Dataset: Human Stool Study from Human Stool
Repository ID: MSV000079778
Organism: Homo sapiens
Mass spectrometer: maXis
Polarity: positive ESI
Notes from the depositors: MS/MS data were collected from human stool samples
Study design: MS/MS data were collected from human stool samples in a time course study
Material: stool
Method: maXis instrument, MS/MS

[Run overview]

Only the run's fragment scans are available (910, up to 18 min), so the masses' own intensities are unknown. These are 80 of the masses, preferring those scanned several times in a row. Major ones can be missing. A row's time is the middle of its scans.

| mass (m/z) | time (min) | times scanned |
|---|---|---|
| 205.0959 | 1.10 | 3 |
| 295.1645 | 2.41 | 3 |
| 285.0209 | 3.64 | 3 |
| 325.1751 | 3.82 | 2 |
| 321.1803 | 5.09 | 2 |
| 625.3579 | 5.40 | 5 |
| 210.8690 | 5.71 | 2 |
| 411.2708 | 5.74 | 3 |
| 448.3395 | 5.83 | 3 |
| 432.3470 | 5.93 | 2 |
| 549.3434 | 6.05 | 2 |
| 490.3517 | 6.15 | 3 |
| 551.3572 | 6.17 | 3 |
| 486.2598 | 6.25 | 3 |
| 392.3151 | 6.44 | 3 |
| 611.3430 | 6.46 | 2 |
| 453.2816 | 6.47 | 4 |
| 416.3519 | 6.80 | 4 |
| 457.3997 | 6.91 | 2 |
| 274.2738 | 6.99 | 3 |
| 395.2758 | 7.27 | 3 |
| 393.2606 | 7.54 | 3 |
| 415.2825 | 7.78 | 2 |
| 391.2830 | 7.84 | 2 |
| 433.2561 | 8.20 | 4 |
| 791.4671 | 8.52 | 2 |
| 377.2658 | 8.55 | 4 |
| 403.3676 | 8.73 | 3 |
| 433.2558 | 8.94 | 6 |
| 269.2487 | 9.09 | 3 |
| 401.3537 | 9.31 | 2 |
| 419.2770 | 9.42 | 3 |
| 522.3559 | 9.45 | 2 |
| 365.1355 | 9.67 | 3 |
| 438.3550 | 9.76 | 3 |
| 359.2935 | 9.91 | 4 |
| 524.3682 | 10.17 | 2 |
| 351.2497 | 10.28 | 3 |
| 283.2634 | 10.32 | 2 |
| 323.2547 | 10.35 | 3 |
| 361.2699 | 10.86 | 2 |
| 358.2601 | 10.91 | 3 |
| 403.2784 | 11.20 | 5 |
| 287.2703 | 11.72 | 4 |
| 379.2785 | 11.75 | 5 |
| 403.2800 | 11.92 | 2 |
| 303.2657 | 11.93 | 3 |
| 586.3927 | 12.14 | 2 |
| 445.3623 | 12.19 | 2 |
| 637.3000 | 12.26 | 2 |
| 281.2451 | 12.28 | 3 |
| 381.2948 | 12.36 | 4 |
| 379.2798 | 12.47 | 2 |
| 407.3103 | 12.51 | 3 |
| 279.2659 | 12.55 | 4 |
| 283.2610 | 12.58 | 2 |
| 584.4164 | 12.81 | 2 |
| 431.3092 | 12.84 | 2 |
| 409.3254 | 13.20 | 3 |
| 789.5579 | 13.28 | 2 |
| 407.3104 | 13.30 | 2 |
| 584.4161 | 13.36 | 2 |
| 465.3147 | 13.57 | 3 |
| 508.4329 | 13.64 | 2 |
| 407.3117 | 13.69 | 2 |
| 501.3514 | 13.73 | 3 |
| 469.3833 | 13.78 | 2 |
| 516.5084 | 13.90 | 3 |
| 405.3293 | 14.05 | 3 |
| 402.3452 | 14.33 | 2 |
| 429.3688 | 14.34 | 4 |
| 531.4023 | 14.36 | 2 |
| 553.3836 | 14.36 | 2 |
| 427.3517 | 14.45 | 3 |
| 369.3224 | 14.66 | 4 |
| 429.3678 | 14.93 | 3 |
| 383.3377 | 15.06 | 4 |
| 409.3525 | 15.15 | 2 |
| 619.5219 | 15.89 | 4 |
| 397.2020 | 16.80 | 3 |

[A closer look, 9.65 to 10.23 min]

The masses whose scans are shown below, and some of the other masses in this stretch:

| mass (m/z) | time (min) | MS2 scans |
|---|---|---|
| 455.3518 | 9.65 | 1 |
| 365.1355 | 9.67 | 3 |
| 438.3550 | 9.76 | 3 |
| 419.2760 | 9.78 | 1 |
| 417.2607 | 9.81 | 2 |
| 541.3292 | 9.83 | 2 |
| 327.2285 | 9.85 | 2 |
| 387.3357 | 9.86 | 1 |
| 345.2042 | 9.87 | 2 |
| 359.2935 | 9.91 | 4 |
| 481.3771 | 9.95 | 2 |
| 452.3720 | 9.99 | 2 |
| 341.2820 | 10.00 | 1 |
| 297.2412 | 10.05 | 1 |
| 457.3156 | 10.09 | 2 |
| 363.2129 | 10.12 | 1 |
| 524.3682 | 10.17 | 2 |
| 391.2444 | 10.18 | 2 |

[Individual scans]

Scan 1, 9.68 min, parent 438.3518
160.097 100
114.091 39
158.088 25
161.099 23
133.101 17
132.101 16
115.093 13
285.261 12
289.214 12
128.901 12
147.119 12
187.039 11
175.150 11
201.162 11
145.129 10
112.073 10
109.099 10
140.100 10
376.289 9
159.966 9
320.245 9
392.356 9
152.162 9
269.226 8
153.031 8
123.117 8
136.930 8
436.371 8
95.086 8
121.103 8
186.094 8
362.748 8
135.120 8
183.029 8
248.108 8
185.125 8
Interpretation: Best ion formula, uncertain: C26H48NO4+. This scan alone may not settle the call. Confidence 0.74.
Peaks:
  201.162: C15H21+
  160.097: C7H14NO3+
  133.101: C10H13+
  132.101: C6H14NO2+
  123.117: C9H15+
  114.091: C6H12NO+
  112.073: C6H10NO+
  109.099: C8H13+
  95.086: C7H11+

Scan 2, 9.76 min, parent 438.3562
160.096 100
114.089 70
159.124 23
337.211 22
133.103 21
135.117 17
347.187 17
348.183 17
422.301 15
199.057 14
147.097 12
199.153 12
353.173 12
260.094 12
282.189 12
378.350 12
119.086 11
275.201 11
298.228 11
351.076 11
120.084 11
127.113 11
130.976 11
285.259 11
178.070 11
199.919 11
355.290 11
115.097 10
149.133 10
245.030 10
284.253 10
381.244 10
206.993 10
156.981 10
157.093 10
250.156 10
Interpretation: Best ion formula, uncertain: C26H48NO4+. Much of the strong signal is not assigned to this ion.

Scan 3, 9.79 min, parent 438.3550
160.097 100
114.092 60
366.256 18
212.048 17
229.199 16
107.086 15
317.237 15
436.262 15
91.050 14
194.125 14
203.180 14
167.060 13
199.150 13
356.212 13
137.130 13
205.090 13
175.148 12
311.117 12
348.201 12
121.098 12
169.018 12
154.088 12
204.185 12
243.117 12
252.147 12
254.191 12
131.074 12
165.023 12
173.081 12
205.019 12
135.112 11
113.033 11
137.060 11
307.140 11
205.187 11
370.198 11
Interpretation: Best ion formula, uncertain: C26H48NO4+. This scan alone may not settle the call.

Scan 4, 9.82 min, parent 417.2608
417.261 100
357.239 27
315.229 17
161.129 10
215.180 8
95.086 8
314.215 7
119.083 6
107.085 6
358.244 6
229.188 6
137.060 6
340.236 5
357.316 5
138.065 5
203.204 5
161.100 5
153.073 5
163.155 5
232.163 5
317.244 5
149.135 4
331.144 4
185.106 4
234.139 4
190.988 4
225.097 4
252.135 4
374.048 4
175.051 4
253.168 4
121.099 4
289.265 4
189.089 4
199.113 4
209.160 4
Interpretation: Best ion formula, uncertain: C23H38NaO5+. This scan alone may not settle the call. Confidence 0.76.
Peaks:
  417.261: C23H38NaO5+ precursor
  357.239: C21H34NaO3+
  215.180: C16H23+
  137.060: C8H9O2+
  107.085: C8H11+
  95.086: C7H11+

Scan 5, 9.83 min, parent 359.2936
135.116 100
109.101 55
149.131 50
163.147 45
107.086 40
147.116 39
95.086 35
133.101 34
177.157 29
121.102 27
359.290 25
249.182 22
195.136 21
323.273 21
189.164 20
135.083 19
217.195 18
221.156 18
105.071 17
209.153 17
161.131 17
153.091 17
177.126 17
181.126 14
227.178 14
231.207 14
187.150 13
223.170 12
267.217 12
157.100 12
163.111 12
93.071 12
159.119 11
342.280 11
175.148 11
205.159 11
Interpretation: Ion formula C24H39O2+; adduct and structure open. Confidence 1.00.
Peaks:
  359.290: C24H39O2+ precursor
  323.273: C24H35+
  249.182: C16H25O2+
  231.207: C17H27+
  227.178: C17H23+
  223.170: C14H23O2+
  217.195: C16H25+
  209.153: C13H21O2+
  205.159: C14H21O+
  195.136: C12H19O2+
  189.164: C14H21+
  177.126: C12H17O+
  175.148: C13H19+
  163.147: C12H19+
  163.111: C11H15O+
  161.131: C12H17+
  157.100: C12H13+
  153.091: C9H13O2+
  149.131: C11H17+
  147.116: C11H15+
  135.116: C10H15+
  133.101: C10H13+
  121.102: C9H13+
  109.101: C8H13+
  107.086: C8H11+
  105.071: C8H9+
  95.086: C7H11+
  93.071: C7H9+

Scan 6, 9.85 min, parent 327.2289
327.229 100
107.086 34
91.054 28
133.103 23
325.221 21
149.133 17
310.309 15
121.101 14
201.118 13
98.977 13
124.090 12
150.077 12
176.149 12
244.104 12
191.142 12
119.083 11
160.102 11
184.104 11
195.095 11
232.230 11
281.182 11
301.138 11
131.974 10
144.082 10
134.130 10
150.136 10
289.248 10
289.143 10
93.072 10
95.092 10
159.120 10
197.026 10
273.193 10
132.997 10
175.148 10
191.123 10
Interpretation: Best ion formula, uncertain: C20H32NaO2+. This scan alone may not settle the call.

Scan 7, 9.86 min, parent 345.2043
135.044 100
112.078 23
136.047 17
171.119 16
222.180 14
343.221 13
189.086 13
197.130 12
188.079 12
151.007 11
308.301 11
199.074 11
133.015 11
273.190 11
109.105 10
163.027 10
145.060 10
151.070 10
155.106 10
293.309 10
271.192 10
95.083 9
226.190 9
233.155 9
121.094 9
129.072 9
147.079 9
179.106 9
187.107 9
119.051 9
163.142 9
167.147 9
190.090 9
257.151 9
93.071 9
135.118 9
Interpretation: Best ion formula, uncertain: C21H29O4+.

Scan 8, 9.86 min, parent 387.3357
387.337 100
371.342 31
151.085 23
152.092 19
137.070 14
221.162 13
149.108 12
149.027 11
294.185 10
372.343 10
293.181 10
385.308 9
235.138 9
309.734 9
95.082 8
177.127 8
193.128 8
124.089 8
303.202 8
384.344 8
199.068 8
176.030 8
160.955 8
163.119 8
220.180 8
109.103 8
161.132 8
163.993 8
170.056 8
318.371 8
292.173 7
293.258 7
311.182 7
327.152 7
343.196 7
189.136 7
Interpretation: Ranked ion formulas (unconfirmed): C25H43N2O+, score 0.27.

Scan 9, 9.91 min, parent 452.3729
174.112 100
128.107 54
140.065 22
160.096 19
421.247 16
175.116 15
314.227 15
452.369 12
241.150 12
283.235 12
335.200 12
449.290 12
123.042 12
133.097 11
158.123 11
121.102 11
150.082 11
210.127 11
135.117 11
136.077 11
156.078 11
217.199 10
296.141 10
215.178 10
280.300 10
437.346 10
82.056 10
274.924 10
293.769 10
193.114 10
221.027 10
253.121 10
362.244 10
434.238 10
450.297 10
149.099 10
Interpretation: Best ion formula, uncertain: C27H50NO4+. Confidence 0.54.
Peaks:
  452.369: C27H50NO4+ precursor
  314.227: C17H32NO4+
  280.300: C19H38N+
  215.178: C16H23+
  210.127: C15H16N+
  174.112: C8H16NO3+
  160.096: C7H14NO3+
  135.117: C10H15+
  128.107: C7H14NO+
  123.042: C7H7O2+
  121.102: C9H13+

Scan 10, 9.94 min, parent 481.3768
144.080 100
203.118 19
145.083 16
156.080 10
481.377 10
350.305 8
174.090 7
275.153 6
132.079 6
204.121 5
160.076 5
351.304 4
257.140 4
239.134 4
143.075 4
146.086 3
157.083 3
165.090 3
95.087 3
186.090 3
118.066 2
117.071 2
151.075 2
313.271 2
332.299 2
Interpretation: Likely formula C31H48N2O2 ([M+H]+, ion C31H49N2O2+). Confidence 0.84.
Peaks:
  481.377: C31H49N2O2+ precursor
  351.304: C26H39+
  350.305: C22H40NO2+
  203.118: C12H15N2O+
  174.090: C11H12NO+
  160.076: C10H10NO+
  156.080: C11H10N+
  144.080: C10H10N+
  132.079: C9H10N+

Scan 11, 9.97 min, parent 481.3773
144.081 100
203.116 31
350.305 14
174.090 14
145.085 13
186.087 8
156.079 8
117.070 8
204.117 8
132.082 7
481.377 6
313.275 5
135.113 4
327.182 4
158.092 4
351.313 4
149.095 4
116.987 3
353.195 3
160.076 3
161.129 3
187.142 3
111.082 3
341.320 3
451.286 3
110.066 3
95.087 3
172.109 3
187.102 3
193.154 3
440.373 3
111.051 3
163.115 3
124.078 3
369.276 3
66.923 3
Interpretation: Likely formula C31H48N2O2 ([M+H]+, ion C31H49N2O2+). Confidence 0.83.
Peaks:
  481.377: C31H49N2O2+ precursor
  350.305: C22H40NO2+
  203.116: C12H15N2O+
  174.090: C11H12NO+
  156.079: C11H10N+
  144.081: C10H10N+
  135.113: C5H15N2O2+
  132.082: C9H10N+
  117.070: C9H9+

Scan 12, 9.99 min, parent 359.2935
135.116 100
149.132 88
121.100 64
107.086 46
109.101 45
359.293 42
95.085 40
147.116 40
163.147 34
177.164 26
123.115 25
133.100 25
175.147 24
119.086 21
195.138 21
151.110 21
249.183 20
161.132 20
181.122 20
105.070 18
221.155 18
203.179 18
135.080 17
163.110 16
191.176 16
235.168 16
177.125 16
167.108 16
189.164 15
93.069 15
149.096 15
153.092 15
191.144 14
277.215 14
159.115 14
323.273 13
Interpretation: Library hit: Lithocholic acid; C24H40O3; [M+H-H2O]+; CC(CCC(=O)O)C1CCC2C3CCC4CC(O)CCC4(C)C3CCC12C.
Peaks:
  359.293: C24H39O2+ precursor
  323.273: C24H35+
  277.215: C18H29O2+
  249.183: C16H25O2+
  235.168: C15H23O2+
  221.155: C14H21O2+
  203.179: C15H23+
  195.138: C12H19O2+
  191.144: C13H19O+
  189.164: C14H21+
  181.122: C11H17O2+
  177.164: C13H21+
  177.125: C12H17O+
  175.147: C13H19+
  163.147: C12H19+
  163.110: C11H15O+
  161.132: C12H17+
  159.115: C12H15+
  153.092: C9H13O2+
  151.110: C10H15O+
  149.132: C11H17+
  149.096: C10H13O+
  147.116: C11H15+
  135.116: C10H15+
  135.080: C9H11O+
  133.100: C10H13+
  123.115: C9H15+
  121.100: C9H13+
  119.086: C9H11+
  109.101: C8H13+
  107.086: C8H11+
  105.070: C8H9+
  95.085: C7H11+

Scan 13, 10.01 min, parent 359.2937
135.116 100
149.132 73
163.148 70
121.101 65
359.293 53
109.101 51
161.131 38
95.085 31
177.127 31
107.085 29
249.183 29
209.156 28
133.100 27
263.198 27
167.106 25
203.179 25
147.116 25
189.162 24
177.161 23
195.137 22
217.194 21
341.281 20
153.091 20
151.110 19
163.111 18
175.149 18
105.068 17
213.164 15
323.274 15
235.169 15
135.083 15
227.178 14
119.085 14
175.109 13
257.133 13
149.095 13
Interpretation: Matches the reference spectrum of Lithocholic acid. Formula C24H40O3, ion [M+H-H2O]+, structure CC(CCC(=O)O)C1CCC2C3CCC4CC(O)CCC4(C)C3CCC12C. Stereochemistry is not determined.
Peaks:
  359.293: C24H39O2+ precursor
  341.281: C24H37O+
  323.274: C24H35+
  263.198: C17H27O2+
  249.183: C16H25O2+
  235.169: C15H23O2+
  227.178: C17H23+
  217.194: C16H25+
  213.164: C16H21+
  203.179: C15H23+
  195.137: C12H19O2+
  189.162: C14H21+
  177.161: C13H21+
  177.127: C12H17O+
  175.149: C13H19+
  167.106: C10H15O2+
  163.148: C12H19+
  163.111: C11H15O+
  161.131: C12H17+
  153.091: C9H13O2+
  151.110: C10H15O+
  149.132: C11H17+
  149.095: C10H13O+
  147.116: C11H15+
  135.116: C10H15+
  133.100: C10H13+
  121.101: C9H13+
  119.085: C9H11+
  109.101: C8H13+
  107.085: C8H11+
  105.068: C8H9+
  95.085: C7H11+

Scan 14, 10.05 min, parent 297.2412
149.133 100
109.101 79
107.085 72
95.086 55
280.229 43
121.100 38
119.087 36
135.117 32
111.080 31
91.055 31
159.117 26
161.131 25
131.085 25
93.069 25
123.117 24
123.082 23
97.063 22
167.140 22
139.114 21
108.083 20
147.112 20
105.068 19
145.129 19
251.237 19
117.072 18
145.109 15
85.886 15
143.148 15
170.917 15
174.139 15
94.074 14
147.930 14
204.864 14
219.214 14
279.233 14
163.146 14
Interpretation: Best ion formula, uncertain: C18H33O3+. Confidence 0.80.
Peaks:
  279.233: C18H31O2+
  251.237: C17H31O+
  163.146: C12H19+
  161.131: C12H17+
  159.117: C12H15+
  149.133: C11H17+
  135.117: C10H15+
  131.085: C10H11+
  123.117: C9H15+
  123.082: C8H11O+
  121.100: C9H13+
  119.087: C9H11+
  111.080: C7H11O+
  109.101: C8H13+
  107.085: C8H11+
  105.068: C8H9+
  97.063: C6H9O+
  95.086: C7H11+
  93.069: C7H9+
  91.055: C7H7+

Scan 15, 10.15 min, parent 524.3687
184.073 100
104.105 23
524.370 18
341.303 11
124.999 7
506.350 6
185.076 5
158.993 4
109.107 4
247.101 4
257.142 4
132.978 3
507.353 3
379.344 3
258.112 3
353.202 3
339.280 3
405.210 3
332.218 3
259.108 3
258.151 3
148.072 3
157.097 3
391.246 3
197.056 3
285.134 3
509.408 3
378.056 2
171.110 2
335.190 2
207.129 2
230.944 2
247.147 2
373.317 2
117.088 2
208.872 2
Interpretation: Fragments are those of a lysophosphatidylcholine. Mass fits LPC 18:0, C26H54NO7P, as [M+H]+.
Peaks:
  524.370: C26H55NO7P+ precursor
  341.303: C21H41O3+
  184.073: C5H15NO4P+
  124.999: C2H6O4P+
  104.105: C5H14NO+

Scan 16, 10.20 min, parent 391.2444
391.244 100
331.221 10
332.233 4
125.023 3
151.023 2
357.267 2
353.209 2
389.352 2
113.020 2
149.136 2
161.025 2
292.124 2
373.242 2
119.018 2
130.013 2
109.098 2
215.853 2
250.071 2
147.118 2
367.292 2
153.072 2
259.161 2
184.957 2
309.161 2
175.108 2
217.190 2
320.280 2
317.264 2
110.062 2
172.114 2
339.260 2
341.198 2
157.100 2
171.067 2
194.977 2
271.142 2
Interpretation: Best ion formula, uncertain: C21H36NaO5+. This scan alone may not settle the call.

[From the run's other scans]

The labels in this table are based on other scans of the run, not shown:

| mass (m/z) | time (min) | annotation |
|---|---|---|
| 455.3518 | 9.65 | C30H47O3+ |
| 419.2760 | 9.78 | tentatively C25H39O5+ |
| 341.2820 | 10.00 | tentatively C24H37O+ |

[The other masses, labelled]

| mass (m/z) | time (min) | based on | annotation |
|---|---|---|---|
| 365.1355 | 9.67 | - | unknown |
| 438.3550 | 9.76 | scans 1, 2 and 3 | tentatively C26H48NO4+ |
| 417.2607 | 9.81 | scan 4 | tentatively C23H38NaO5+ |
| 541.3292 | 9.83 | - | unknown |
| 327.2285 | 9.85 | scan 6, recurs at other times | tentatively C20H32NaO2+ (perhaps background, or a peak's tail) |
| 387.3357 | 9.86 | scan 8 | unknown |
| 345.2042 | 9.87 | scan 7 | tentatively C21H29O4+ |
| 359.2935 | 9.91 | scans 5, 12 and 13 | putatively Lithocholic acid, C24H40O3 [M+H-H2O]+ |
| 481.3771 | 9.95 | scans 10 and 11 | probably C31H48N2O2 [M+H]+ |
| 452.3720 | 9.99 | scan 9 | tentatively C27H50NO4+ |
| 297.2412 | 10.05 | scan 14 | tentatively C18H33O3+ |
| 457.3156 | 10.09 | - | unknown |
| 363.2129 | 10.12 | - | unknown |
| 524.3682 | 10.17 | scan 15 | LPC 18:0, C26H54NO7P [M+H]+ |
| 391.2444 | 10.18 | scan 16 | tentatively C21H36NaO5+ |